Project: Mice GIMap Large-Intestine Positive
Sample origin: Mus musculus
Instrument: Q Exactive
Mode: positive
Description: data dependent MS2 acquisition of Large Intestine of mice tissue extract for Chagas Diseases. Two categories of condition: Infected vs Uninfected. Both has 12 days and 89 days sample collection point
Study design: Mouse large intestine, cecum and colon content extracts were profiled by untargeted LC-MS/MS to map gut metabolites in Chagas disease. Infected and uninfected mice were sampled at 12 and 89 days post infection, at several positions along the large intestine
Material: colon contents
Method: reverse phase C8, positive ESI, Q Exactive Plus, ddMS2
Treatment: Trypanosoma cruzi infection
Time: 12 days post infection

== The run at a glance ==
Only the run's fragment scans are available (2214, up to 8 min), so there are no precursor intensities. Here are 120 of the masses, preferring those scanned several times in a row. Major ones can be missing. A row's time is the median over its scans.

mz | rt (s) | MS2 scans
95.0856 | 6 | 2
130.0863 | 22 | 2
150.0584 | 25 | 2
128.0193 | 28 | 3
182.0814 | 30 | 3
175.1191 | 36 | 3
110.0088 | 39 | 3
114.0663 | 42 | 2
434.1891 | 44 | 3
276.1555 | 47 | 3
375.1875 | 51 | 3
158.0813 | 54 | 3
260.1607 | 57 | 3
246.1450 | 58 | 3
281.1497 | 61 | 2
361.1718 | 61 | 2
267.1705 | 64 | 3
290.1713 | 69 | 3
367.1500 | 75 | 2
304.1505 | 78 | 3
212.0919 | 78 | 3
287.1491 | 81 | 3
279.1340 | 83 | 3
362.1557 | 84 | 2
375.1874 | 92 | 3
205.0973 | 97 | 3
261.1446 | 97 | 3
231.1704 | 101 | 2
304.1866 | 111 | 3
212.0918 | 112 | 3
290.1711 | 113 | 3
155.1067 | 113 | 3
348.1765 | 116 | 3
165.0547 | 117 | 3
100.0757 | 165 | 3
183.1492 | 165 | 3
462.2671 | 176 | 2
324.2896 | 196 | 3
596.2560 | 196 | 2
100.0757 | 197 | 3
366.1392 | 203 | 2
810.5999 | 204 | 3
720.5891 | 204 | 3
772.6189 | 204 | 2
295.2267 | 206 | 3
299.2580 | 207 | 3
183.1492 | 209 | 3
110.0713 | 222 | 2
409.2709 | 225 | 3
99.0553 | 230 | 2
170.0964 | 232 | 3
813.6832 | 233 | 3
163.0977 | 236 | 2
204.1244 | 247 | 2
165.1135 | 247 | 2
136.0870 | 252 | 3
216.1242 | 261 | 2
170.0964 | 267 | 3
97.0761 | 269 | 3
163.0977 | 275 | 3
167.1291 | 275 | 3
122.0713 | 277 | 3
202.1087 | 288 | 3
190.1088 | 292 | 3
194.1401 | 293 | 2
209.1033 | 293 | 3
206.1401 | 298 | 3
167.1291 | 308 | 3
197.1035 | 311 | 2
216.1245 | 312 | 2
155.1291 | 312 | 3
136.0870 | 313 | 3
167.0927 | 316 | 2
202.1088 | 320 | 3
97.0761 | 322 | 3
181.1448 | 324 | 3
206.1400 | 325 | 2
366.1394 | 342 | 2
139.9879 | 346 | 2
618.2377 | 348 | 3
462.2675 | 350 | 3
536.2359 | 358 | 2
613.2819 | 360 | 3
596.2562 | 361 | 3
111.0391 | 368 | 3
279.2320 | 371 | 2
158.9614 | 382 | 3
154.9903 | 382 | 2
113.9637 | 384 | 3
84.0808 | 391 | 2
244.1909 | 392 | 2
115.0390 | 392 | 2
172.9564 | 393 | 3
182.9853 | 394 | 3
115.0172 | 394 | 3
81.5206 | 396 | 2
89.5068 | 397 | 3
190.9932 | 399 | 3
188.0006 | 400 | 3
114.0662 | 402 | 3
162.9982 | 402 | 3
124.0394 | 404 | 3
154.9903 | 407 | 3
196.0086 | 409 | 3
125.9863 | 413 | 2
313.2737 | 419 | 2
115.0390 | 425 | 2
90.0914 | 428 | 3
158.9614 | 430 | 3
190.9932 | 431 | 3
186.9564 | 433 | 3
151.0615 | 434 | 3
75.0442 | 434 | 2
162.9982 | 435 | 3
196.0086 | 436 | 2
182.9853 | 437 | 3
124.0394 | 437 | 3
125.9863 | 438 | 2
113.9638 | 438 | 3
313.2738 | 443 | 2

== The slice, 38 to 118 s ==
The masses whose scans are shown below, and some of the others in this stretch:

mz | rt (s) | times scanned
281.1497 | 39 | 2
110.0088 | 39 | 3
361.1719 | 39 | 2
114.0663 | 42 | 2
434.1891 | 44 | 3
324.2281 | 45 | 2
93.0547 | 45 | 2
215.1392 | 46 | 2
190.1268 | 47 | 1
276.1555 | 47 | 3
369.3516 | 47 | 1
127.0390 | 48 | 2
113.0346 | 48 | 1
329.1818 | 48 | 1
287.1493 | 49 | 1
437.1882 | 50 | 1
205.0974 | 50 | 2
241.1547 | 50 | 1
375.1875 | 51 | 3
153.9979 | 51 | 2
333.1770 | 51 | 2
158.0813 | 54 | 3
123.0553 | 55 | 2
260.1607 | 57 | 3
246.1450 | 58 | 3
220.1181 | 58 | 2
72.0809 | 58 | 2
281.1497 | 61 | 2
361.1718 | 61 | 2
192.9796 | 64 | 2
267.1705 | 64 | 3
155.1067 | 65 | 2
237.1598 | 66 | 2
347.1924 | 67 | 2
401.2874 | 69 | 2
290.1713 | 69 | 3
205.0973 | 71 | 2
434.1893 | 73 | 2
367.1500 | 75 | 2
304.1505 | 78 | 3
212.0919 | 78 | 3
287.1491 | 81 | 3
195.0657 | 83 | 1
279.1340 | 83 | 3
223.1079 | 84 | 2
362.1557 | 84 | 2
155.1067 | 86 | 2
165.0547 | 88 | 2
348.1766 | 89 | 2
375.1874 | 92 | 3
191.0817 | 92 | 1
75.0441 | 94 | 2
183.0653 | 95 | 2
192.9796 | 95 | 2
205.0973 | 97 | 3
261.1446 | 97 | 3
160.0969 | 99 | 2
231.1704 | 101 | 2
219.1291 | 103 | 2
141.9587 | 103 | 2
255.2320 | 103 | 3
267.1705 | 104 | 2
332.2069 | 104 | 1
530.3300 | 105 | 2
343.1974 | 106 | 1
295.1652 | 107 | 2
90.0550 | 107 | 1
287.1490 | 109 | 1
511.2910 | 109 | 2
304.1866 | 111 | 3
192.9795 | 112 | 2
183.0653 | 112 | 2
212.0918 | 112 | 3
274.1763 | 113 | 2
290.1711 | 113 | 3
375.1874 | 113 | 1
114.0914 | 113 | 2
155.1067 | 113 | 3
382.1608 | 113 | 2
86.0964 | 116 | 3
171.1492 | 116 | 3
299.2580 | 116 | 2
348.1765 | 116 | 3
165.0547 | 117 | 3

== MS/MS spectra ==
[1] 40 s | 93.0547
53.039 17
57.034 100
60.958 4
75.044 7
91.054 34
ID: Tentatively Glycerol, OCC(O)CO (C3H8O3, [M+H]+). Confidence 0.57.
Candidates for C3H8O3 [M+H]+, with the chance of each: Glycerol, OCC(O)CO, p=0.57; something else, p=0.43
Assigned peaks: m/z 75.044 C3H7O2+ loss of H2O; m/z 57.034 C3H5O+ loss of 2 H2O

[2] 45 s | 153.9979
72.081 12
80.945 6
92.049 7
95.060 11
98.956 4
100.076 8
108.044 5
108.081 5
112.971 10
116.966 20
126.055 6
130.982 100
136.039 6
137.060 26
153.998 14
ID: Reads as inorganic or metal-containing ion. Confidence 0.80.

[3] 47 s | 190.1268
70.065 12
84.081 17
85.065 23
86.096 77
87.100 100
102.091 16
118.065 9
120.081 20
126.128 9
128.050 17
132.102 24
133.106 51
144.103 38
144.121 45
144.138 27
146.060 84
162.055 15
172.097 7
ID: Composition C8H17N2O3+; not identified further. The selected precursor is its M+1 isotope peak.

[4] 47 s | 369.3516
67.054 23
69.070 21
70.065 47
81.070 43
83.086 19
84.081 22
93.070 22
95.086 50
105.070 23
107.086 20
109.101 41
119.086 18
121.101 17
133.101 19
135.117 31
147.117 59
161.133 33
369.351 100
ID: By mass alone: 161.133 C12H17+, 147.117 C11H15+, 135.117 C10H15+, 133.101 C10H13+, 121.101 C9H13+, 119.086 C9H11+, 109.101 C8H13+, 107.086 C8H11+, 105.070 C8H9+, 95.086 C7H11+, 93.070 C7H9+, 84.081 C5H10N+, 83.086 C6H11+, 81.070 C6H9+, 70.065 C4H8N+, 69.070 C5H9+, 67.054 C5H7+.

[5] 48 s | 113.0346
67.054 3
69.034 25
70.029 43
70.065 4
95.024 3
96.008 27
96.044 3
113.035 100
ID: [M+H]+ of C4H4N2O2; a weak lead is Uracil, O=c1cc[nH]c(=O)[nH]1 or something close to it. Confidence 0.58.
Candidates for C4H4N2O2 [M+H]+, with the chance of each: Uracil, O=c1cc[nH]c(=O)[nH]1, p=0.44; something else, p=0.56
Assigned peaks: m/z 113.035 C4H5N2O2+ precursor; m/z 96.008 C4H2NO2+ loss of NH3; m/z 95.024 C4H3N2O+ loss of H2O; m/z 70.029 C3H4NO+ loss of HNCO

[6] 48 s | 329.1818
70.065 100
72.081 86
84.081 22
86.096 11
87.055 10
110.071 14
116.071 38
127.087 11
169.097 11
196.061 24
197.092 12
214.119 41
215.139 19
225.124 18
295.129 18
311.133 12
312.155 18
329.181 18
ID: [M+H]+ of C14H24N4O5; a weak lead is Val-Asn-Pro, CC(C)C(N)C(=O)NC(CC(N)=O)C(=O)N1CCCC1C(=O)O or something close to it. Confidence 0.55.
Assigned peaks: m/z 329.181 C14H25N4O5+ precursor; m/z 312.155 C14H22N3O5+ loss of NH3; m/z 225.124 C11H17N2O3+; m/z 215.139 C10H19N2O3+; m/z 214.119 C9H16N3O3+; m/z 197.092 C9H13N2O3+; m/z 196.061 C9H10NO4+; m/z 169.097 C8H13N2O2+; m/z 127.087 C6H11N2O+; m/z 116.071 C5H10NO2+; m/z 110.071 C5H8N3+; m/z 87.055 C3H7N2O+; m/z 86.096 C5H12N+; m/z 84.081 C5H10N+; m/z 72.081 C4H10N+; m/z 70.065 C4H8N+

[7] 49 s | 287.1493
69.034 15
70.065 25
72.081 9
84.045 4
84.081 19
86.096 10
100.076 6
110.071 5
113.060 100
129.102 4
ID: By mass alone: 113.060 C6H9O2+, 100.076 C5H10NO+, 86.096 C5H12N+, 84.081 C5H10N+, 72.081 C4H10N+, 70.065 C4H8N+, 69.034 C4H5O+.

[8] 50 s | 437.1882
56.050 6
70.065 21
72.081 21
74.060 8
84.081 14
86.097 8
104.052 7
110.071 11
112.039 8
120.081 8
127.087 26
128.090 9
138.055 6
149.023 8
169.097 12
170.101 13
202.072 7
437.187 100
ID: Formula candidates: C16H29N4O10+, score 0.59. The first would be C16H28N4O10 as [M+H]+. Under C16H29N4O10+: assigned product ions: 169.097 C8H13N2O2+, 149.023 C8H5O3+, 138.055 C7H8NO2+, 127.087 C6H11N2O+, 120.081 C8H10N+, 112.039 C5H6NO2+, 110.071 C5H8N3+, 86.097 C5H12N+, 84.081 C5H10N+, 74.060 C3H8NO+, 72.081 C4H10N+, 70.065 C4H8N+, 56.050 C3H6N+.

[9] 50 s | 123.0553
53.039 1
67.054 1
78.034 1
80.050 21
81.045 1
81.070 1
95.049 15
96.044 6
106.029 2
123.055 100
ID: [M+H]+ of C6H6N2O; a weak lead is Nicotinamide, NC(=O)c1cccnc1 or something close to it. Confidence 0.67.
Candidates for C6H6N2O [M+H]+, with the chance of each: Nicotinamide, NC(=O)c1cccnc1, p=0.41; something else, p=0.59
Assigned peaks: m/z 123.055 C6H7N2O+ precursor; m/z 106.029 C6H4NO+ loss of NH3; m/z 96.044 C5H6NO+ loss of HCN; m/z 81.045 C4H5N2+ loss of C2H2O; m/z 80.050 C5H6N+ loss of HNCO; m/z 78.034 C5H4N+ loss of CH3NO; m/z 67.054 C5H7+ loss of CN2O; m/z 53.039 C4H5+ loss of C2H2N2O

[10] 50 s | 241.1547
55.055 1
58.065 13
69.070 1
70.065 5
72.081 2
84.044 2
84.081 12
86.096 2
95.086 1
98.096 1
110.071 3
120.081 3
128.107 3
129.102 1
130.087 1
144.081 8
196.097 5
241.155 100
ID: Ion formula probably C12H21N2O3+. Confidence 0.89.
Assigned peaks: m/z 241.155 C12H21N2O3+ precursor; m/z 196.097 C10H14NO3+ loss of C2H7N; m/z 144.081 C10H10N+; m/z 130.087 C6H12NO2+; m/z 129.102 C6H13N2O+; m/z 128.107 C7H14NO+; m/z 120.081 C8H10N+; m/z 98.096 C6H12N+; m/z 95.086 C7H11+; m/z 86.096 C5H12N+; m/z 84.081 C5H10N+; m/z 84.044 C4H6NO+; m/z 72.081 C4H10N+; m/z 70.065 C4H8N+; m/z 69.070 C5H9+; m/z 58.065 C3H8N+; m/z 55.055 C4H7+

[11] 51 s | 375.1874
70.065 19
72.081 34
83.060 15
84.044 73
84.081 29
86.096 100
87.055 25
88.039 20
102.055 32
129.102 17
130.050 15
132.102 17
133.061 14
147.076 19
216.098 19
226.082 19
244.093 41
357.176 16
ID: [M+H]+ of C15H26N4O7; a weak lead is Asn-Glu-Ile, CCC(C)C(NC(=O)C(CCC(=O)O)NC(=O)C(N)CC(N)=O)C(=O)O or something close to it. Confidence 0.52.
Candidates for C15H26N4O7 [M+H]+, with the chance of each: Asn-Glu-Ile, CCC(C)C(NC(=O)C(CCC(=O)O)NC(=O)C(N)CC(N)=O)C(=O)O, p=0.34; Asn-Glu-Leu, CC(C)CC(NC(=O)C(CCC(=O)O)NC(=O)C(N)CC(N)=O)C(=O)O, p=0.03; something else, p=0.63
Assigned peaks: m/z 357.176 C15H25N4O6+ loss of H2O; m/z 244.093 C9H14N3O5+; m/z 226.082 C9H12N3O4+; m/z 216.098 C8H14N3O4+; m/z 147.076 C5H11N2O3+; m/z 133.061 C4H9N2O3+; m/z 132.102 C6H14NO2+; m/z 130.050 C5H8NO3+; m/z 129.102 C6H13N2O+; m/z 102.055 C4H8NO2+; m/z 88.039 C3H6NO2+; m/z 87.055 C3H7N2O+; m/z 86.096 C5H12N+; m/z 84.081 C5H10N+; m/z 84.044 C4H6NO+; m/z 83.060 C4H7N2+; m/z 72.081 C4H10N+; m/z 70.065 C4H8N+

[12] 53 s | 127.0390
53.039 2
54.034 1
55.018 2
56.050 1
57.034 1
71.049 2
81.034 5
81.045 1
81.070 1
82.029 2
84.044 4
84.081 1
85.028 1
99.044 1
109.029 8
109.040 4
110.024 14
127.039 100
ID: Composition C6H7O3+; not identified further.

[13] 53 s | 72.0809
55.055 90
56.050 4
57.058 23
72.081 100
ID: Composition C4H10N+; not identified further. Confidence 1.00.
Assigned peaks: m/z 72.081 C4H10N+ precursor; m/z 56.050 C3H6N+ loss of CH4; m/z 55.055 C4H7+ loss of NH3

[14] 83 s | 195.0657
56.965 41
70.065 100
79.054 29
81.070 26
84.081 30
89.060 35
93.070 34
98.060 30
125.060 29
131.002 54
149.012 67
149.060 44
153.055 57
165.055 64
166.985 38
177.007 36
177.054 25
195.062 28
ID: Neutral losses: H2O to 177.054, CH2O to 165.055, C2H2O to 153.055, CH2O2 to 149.060. By mass alone: 153.055 C8H9O3+, 125.060 C7H9O2+, 93.070 C7H9+, 89.060 C4H9O2+, 81.070 C6H9+, 79.054 C6H7+.

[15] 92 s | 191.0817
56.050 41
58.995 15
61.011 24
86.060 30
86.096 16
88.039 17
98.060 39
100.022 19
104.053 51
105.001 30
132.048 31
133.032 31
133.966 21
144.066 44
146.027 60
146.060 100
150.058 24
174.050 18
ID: Ion formula probably C10H11N2O2+. This ion alone may not settle the call. Much of the strong signal is not assigned to this ion.

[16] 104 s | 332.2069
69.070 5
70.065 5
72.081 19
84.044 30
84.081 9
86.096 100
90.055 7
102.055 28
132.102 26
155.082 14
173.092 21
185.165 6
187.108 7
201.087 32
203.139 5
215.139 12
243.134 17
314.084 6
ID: Likely formula C16H29NO6 ([M+H]+, ion C16H30NO6+). This scan alone may not settle the call. Confidence 0.76.
Candidates for C16H29NO6 [M+H]+, with the chance of each: 3-hydroxyundecanoyl glutamic acid, CCCCCCCCC(O)CC(=O)NC(CCC(=O)O)C(=O)O (in silico), p=0.12; something else, p=0.88
Assigned peaks: m/z 132.102 C6H14NO2+; m/z 102.055 C4H8NO2+; m/z 90.055 C3H8NO2+; m/z 86.096 C5H12N+; m/z 84.081 C5H10N+; m/z 84.044 C4H6NO+; m/z 72.081 C4H10N+; m/z 70.065 C4H8N+; m/z 69.070 C5H9+

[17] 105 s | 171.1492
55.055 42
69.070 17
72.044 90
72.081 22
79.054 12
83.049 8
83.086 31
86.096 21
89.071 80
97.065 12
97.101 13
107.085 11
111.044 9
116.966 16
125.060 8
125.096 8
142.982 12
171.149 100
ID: Likely formula C9H18N2O ([M+H]+, ion C9H19N2O+). Confidence 0.88.
Candidates for C9H18N2O [M+H]+, with the chance of each: 3-Cyclohexyl-1,1-dimethylurea, CN(C)C(=O)NC1CCCCC1, p=0.22; something else, p=0.78
Assigned peaks: m/z 171.149 C9H19N2O+ precursor; m/z 125.096 C8H13O+ loss of CH6N2; m/z 107.085 C8H11+; m/z 97.101 C7H13+ loss of C2H6N2O; m/z 97.065 C6H9O+ loss of C3H10N2; m/z 89.071 C3H9N2O+ loss of C6H10; m/z 86.096 C5H12N+ loss of C4H7NO; m/z 83.086 C6H11+ loss of C3H8N2O; m/z 83.049 C5H7O+ loss of C4H12N2; m/z 79.054 C6H7+; m/z 72.081 C4H10N+ loss of C5H9NO; m/z 72.044 C3H6NO+ loss of C6H13N; m/z 69.070 C5H9+; m/z 55.055 C4H7+

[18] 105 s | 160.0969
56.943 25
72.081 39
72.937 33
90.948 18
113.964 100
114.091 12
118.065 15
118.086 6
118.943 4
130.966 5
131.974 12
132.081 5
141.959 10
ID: Likely formula C7H13NO3 ([M+H]+, ion C7H14NO3+). Much of the strong signal is not assigned to this ion.

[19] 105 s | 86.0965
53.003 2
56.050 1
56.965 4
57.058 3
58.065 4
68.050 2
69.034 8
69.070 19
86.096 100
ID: Likely formula C5H11N ([M+H]+, ion C5H12N+). Confidence 0.80.
Assigned peaks: m/z 86.096 C5H12N+ precursor; m/z 69.070 C5H9+ loss of NH3; m/z 58.065 C3H8N+ loss of C2H4; m/z 56.050 C3H6N+ loss of C2H6

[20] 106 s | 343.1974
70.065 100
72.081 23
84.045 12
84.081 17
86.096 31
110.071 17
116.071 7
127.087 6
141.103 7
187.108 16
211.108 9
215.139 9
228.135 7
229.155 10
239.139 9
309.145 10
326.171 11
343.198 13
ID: [M+H]+ of C15H26N4O5; a weak lead is Leu-Asn-Pro, CC(C)CC(N)C(=O)NC(CC(N)=O)C(=O)N1CCCC1C(=O)O or something close to it. Confidence 0.51.
Candidates for C15H26N4O5 [M+H]+, with the chance of each: Leu-Asn-Pro, CC(C)CC(N)C(=O)NC(CC(N)=O)C(=O)N1CCCC1C(=O)O, p=0.06; Gln-Val-Pro, CC(C)C(NC(=O)C(N)CCC(N)=O)C(=O)N1CCCC1C(=O)O, p=0.04; Asn-Ile-Pro, CCC(C)C(NC(=O)C(N)CC(N)=O)C(=O)N1CCCC1C(=O)O, p=0.04; something else, p=0.86
Assigned peaks: m/z 343.198 C15H27N4O5+ precursor; m/z 326.171 C15H24N3O5+ loss of NH3; m/z 239.139 C12H19N2O3+; m/z 229.155 C11H21N2O3+; m/z 228.135 C10H18N3O3+; m/z 215.139 C10H19N2O3+; m/z 211.108 C10H15N2O3+; m/z 187.108 C8H15N2O3+; m/z 141.103 C7H13N2O+; m/z 127.087 C6H11N2O+; m/z 116.071 C5H10NO2+; m/z 110.071 C5H8N3+; m/z 86.096 C5H12N+; m/z 84.081 C5H10N+; m/z 84.045 C4H6NO+; m/z 72.081 C4H10N+; m/z 70.065 C4H8N+

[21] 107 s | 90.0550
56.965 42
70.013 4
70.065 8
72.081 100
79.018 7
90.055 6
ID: Composition C3H8NO2+; not identified further. Much of the strong signal is not assigned to this ion.

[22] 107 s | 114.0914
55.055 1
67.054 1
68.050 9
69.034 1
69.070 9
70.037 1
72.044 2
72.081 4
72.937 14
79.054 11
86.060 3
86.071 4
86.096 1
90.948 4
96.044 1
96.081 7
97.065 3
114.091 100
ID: Likely formula C6H11NO ([M+H]+, ion C6H12NO+). Confidence 0.78.
Candidates, with the chance of each: Caprolactam, OC1=NCCCCC1 as [M+H]+, p=0.34; Aminocaproic acid, NCCCCCC(=O)O as [M+H-H2O]+, p=0.04; something else, p=0.62
Assigned peaks: m/z 114.091 C6H12NO+ precursor; m/z 97.065 C6H9O+ loss of NH3; m/z 96.081 C6H10N+ loss of H2O; m/z 86.096 C5H12N+ loss of CO; m/z 86.060 C4H8NO+ loss of C2H4; m/z 79.054 C6H7+ loss of H2O + NH3; m/z 72.081 C4H10N+ loss of C2H2O; m/z 72.044 C3H6NO+ loss of C3H6; m/z 69.070 C5H9+ loss of CH3NO; m/z 69.034 C4H5O+ loss of C2H7N; m/z 68.050 C4H6N+ loss of C2H6O; m/z 67.054 C5H7+ loss of CH5NO; m/z 55.055 C4H7+ loss of C2H5NO

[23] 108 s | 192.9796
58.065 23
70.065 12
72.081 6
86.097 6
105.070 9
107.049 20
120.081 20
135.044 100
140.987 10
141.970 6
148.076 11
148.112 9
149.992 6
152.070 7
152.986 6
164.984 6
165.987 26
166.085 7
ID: Probably not a sample metabolite as such: iron adduct ion, FeC4H9O5+. This scan alone may not settle the call. Confidence 0.91.

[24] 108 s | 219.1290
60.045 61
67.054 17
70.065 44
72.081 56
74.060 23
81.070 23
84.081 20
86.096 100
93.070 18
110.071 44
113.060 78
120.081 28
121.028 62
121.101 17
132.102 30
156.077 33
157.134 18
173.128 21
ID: By mass alone: 157.134 C8H17N2O+, 86.096 C5H12N+, 84.081 C5H10N+, 74.060 C3H8NO+, 72.081 C4H10N+, 70.065 C4H8N+, 60.045 C2H6NO+.

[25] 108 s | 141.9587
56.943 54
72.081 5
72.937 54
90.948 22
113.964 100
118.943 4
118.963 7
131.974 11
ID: Reads as inorganic or metal-containing ion. Confidence 0.80.

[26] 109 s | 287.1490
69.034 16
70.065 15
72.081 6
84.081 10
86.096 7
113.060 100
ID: By mass alone: 113.060 C6H9O2+, 86.096 C5H12N+, 84.081 C5H10N+, 72.081 C4H10N+, 70.065 C4H8N+, 69.034 C4H5O+.

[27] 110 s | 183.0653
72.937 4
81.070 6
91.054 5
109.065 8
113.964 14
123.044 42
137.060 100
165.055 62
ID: Tentatively 3,5-Dihydroxyphenylpropionoic acid, O=C(O)CCc1cc(O)cc(O)c1 (C9H10O4, [M+H]+). Confidence 0.61.
Candidates for C9H10O4 [M+H]+, with the chance of each: 3,5-Dihydroxyphenylpropionoic acid, O=C(O)CCc1cc(O)cc(O)c1, p=0.61; something else, p=0.39
Assigned peaks: m/z 165.055 C9H9O3+ loss of H2O; m/z 137.060 C8H9O2+ loss of CH2O2; m/z 123.044 C7H7O2+ loss of C2H4O2; m/z 109.065 C7H9O+ loss of C2H2O3; m/z 91.054 C7H7+ loss of C2H4O4; m/z 81.070 C6H9+

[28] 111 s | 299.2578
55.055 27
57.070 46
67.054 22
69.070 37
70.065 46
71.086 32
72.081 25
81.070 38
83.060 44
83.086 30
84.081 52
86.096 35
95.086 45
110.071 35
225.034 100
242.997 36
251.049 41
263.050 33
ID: By mass alone: 95.086 C7H11+, 86.096 C5H12N+, 84.081 C5H10N+, 83.086 C6H11+, 83.060 C4H7N2+, 81.070 C6H9+, 72.081 C4H10N+, 71.086 C5H11+, 70.065 C4H8N+, 69.070 C5H9+, 67.054 C5H7+, 57.070 C4H9+, 55.055 C4H7+.

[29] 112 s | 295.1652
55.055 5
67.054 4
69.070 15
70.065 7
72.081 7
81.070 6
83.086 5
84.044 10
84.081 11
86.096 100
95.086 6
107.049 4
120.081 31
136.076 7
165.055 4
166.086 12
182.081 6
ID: Likely formula C15H22N2O4 ([M+H]+, ion C15H23N2O4+). Confidence 0.94. Class: Carboxylic acids and derivatives.
Candidates for C15H22N2O4 [M+H]+, with the chance of each: Ile-Tyr, CCC(C)C(N)C(=O)NC(Cc1ccc(O)cc1)C(=O)O, p=0.27; H-Leu-Tyr-OH, CC(C)CC(N)C(=O)NC(Cc1ccc(O)cc1)C(=O)O, p=0.11; something else, p=0.62
Assigned peaks: m/z 182.081 C9H12NO3+; m/z 166.086 C9H12NO2+; m/z 165.055 C9H9O3+; m/z 136.076 C8H10NO+; m/z 120.081 C8H10N+; m/z 107.049 C7H7O+; m/z 95.086 C7H11+; m/z 86.096 C5H12N+; m/z 84.081 C5H10N+; m/z 84.044 C4H6NO+; m/z 83.086 C6H11+; m/z 81.070 C6H9+; m/z 72.081 C4H10N+; m/z 70.065 C4H8N+; m/z 69.070 C5H9+; m/z 67.054 C5H7+; m/z 55.055 C4H7+

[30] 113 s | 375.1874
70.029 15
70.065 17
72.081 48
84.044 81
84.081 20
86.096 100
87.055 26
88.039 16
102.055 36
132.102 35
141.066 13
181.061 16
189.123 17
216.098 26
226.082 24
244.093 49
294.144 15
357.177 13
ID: [M+H]+ of C15H26N4O7; a weak lead is Asn-Glu-Ile, CCC(C)C(NC(=O)C(CCC(=O)O)NC(=O)C(N)CC(N)=O)C(=O)O or something close to it. Confidence 0.52.
Candidates for C15H26N4O7 [M+H]+, with the chance of each: Asn-Glu-Ile, CCC(C)C(NC(=O)C(CCC(=O)O)NC(=O)C(N)CC(N)=O)C(=O)O, p=0.34; Asn-Glu-Leu, CC(C)CC(NC(=O)C(CCC(=O)O)NC(=O)C(N)CC(N)=O)C(=O)O, p=0.03; something else, p=0.63
Assigned peaks: m/z 357.177 C15H25N4O6+ loss of H2O; m/z 294.144 C14H20N3O4+; m/z 244.093 C9H14N3O5+; m/z 226.082 C9H12N3O4+; m/z 216.098 C8H14N3O4+; m/z 189.123 C8H17N2O3+; m/z 181.061 C8H9N2O3+; m/z 141.066 C6H9N2O2+; m/z 132.102 C6H14NO2+; m/z 102.055 C4H8NO2+; m/z 88.039 C3H6NO2+; m/z 87.055 C3H7N2O+; m/z 86.096 C5H12N+; m/z 84.081 C5H10N+; m/z 84.044 C4H6NO+; m/z 72.081 C4H10N+; m/z 70.065 C4H8N+; m/z 70.029 C3H4NO+

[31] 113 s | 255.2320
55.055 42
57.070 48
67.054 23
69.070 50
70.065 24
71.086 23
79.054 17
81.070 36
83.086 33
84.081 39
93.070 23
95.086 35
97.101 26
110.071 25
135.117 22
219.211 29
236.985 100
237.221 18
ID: Neutral losses: H2O to 237.221, 2 H2O to 219.211. By mass alone: 97.101 C7H13+, 95.086 C7H11+, 83.086 C6H11+, 81.070 C6H9+, 71.086 C5H11+, 69.070 C5H9+, 67.054 C5H7+, 57.070 C4H9+, 55.055 C4H7+.

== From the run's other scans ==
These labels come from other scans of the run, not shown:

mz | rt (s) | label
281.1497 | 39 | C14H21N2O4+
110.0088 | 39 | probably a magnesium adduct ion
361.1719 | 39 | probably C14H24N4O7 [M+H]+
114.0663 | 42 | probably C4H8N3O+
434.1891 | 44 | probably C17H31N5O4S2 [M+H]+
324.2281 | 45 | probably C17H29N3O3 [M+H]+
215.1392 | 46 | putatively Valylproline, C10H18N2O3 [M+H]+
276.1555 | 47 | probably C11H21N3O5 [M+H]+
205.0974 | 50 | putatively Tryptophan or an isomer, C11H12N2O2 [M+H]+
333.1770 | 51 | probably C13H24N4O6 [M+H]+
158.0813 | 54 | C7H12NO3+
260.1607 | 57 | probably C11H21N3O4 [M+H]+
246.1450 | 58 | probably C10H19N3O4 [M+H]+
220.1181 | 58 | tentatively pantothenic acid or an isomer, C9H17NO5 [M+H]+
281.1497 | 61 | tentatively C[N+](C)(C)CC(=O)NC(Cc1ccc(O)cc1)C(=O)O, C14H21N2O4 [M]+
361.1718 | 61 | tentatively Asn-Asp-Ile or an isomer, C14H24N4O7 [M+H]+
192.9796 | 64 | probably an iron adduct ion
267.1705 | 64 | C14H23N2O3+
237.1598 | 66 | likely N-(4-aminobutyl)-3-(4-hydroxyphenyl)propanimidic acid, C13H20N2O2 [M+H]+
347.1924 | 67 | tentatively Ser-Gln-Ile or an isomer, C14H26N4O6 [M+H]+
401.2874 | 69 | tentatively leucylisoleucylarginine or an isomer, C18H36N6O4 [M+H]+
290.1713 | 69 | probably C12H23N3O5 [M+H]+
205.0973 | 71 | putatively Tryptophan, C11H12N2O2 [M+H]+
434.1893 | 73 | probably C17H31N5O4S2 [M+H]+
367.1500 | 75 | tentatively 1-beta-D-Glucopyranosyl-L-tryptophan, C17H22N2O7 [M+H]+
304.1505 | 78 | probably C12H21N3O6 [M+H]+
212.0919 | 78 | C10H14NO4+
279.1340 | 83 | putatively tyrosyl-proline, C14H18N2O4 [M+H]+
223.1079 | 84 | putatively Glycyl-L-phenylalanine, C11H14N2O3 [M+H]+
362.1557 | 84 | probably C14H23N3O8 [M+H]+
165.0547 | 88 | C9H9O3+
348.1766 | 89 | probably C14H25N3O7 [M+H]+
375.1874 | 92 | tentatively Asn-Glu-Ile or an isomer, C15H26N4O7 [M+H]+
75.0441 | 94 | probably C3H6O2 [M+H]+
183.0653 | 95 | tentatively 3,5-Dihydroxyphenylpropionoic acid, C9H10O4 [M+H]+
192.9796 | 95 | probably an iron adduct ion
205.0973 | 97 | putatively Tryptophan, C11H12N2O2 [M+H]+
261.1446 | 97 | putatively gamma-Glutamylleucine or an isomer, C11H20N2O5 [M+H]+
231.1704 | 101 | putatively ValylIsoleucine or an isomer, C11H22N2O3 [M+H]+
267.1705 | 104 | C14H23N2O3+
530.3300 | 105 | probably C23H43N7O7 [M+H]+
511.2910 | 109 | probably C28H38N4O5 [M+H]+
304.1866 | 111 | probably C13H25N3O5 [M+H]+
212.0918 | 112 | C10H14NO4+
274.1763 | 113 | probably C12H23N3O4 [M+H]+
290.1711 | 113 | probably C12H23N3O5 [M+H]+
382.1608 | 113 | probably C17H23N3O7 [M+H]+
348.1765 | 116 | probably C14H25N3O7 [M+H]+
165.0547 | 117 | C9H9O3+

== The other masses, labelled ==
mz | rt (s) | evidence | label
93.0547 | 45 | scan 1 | tentatively Glycerol, C3H8O3 [M+H]+
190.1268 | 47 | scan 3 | perhaps an isotope peak of C8H17N2O3+
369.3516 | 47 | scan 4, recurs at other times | unassigned (perhaps background, or a peak's tail)
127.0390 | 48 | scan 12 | probably C6H7O3+
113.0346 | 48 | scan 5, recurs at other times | tentatively Uracil or an isomer, C4H4N2O2 [M+H]+ (perhaps background, or a peak's tail)
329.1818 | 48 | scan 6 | tentatively Val-Asn-Pro or an isomer, C14H24N4O5 [M+H]+
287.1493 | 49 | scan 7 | unassigned
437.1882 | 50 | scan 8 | unassigned
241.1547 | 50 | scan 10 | tentatively C12H21N2O3+
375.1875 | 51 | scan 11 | tentatively Asn-Glu-Ile or an isomer, C15H26N4O7 [M+H]+
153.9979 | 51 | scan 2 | probably an inorganic or metal-containing ion
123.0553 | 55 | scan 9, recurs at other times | tentatively Nicotinamide or an isomer, C6H6N2O [M+H]+ (perhaps background, or a peak's tail)
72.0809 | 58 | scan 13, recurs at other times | C4H10N+ (perhaps background, or a peak's tail)
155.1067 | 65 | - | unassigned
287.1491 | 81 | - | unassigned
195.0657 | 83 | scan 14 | unassigned
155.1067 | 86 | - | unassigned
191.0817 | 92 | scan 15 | tentatively C10H11N2O2+ (the spectrum may be mixed)
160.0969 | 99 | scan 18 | probably C7H13NO3 [M+H]+ (the spectrum may be mixed)
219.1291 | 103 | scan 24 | unassigned
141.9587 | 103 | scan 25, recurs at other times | probably an inorganic or metal-containing ion (perhaps background, or a peak's tail)
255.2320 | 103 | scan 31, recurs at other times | unassigned (perhaps background, or a peak's tail)
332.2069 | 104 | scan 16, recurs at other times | probably C16H29NO6 [M+H]+ (perhaps background, or a peak's tail)
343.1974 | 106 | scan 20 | tentatively Leu-Asn-Pro or an isomer, C15H26N4O5 [M+H]+
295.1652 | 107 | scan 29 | probably C15H22N2O4 [M+H]+
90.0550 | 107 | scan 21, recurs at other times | probably C3H8NO2+ (the spectrum may be mixed) (perhaps background, or a peak's tail)
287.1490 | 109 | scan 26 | unassigned
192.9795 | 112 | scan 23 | probably an iron adduct ion
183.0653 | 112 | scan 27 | tentatively 3,5-Dihydroxyphenylpropionoic acid, C9H10O4 [M+H]+
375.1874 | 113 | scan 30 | tentatively Asn-Glu-Ile or an isomer, C15H26N4O7 [M+H]+
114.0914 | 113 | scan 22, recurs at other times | probably C6H11NO [M+H]+ (perhaps background, or a peak's tail)
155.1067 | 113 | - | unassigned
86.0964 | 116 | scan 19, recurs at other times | probably C5H11N [M+H]+ (perhaps background, or a peak's tail)
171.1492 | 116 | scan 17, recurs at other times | probably C9H18N2O [M+H]+ (perhaps background, or a peak's tail)
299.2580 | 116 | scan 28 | unassigned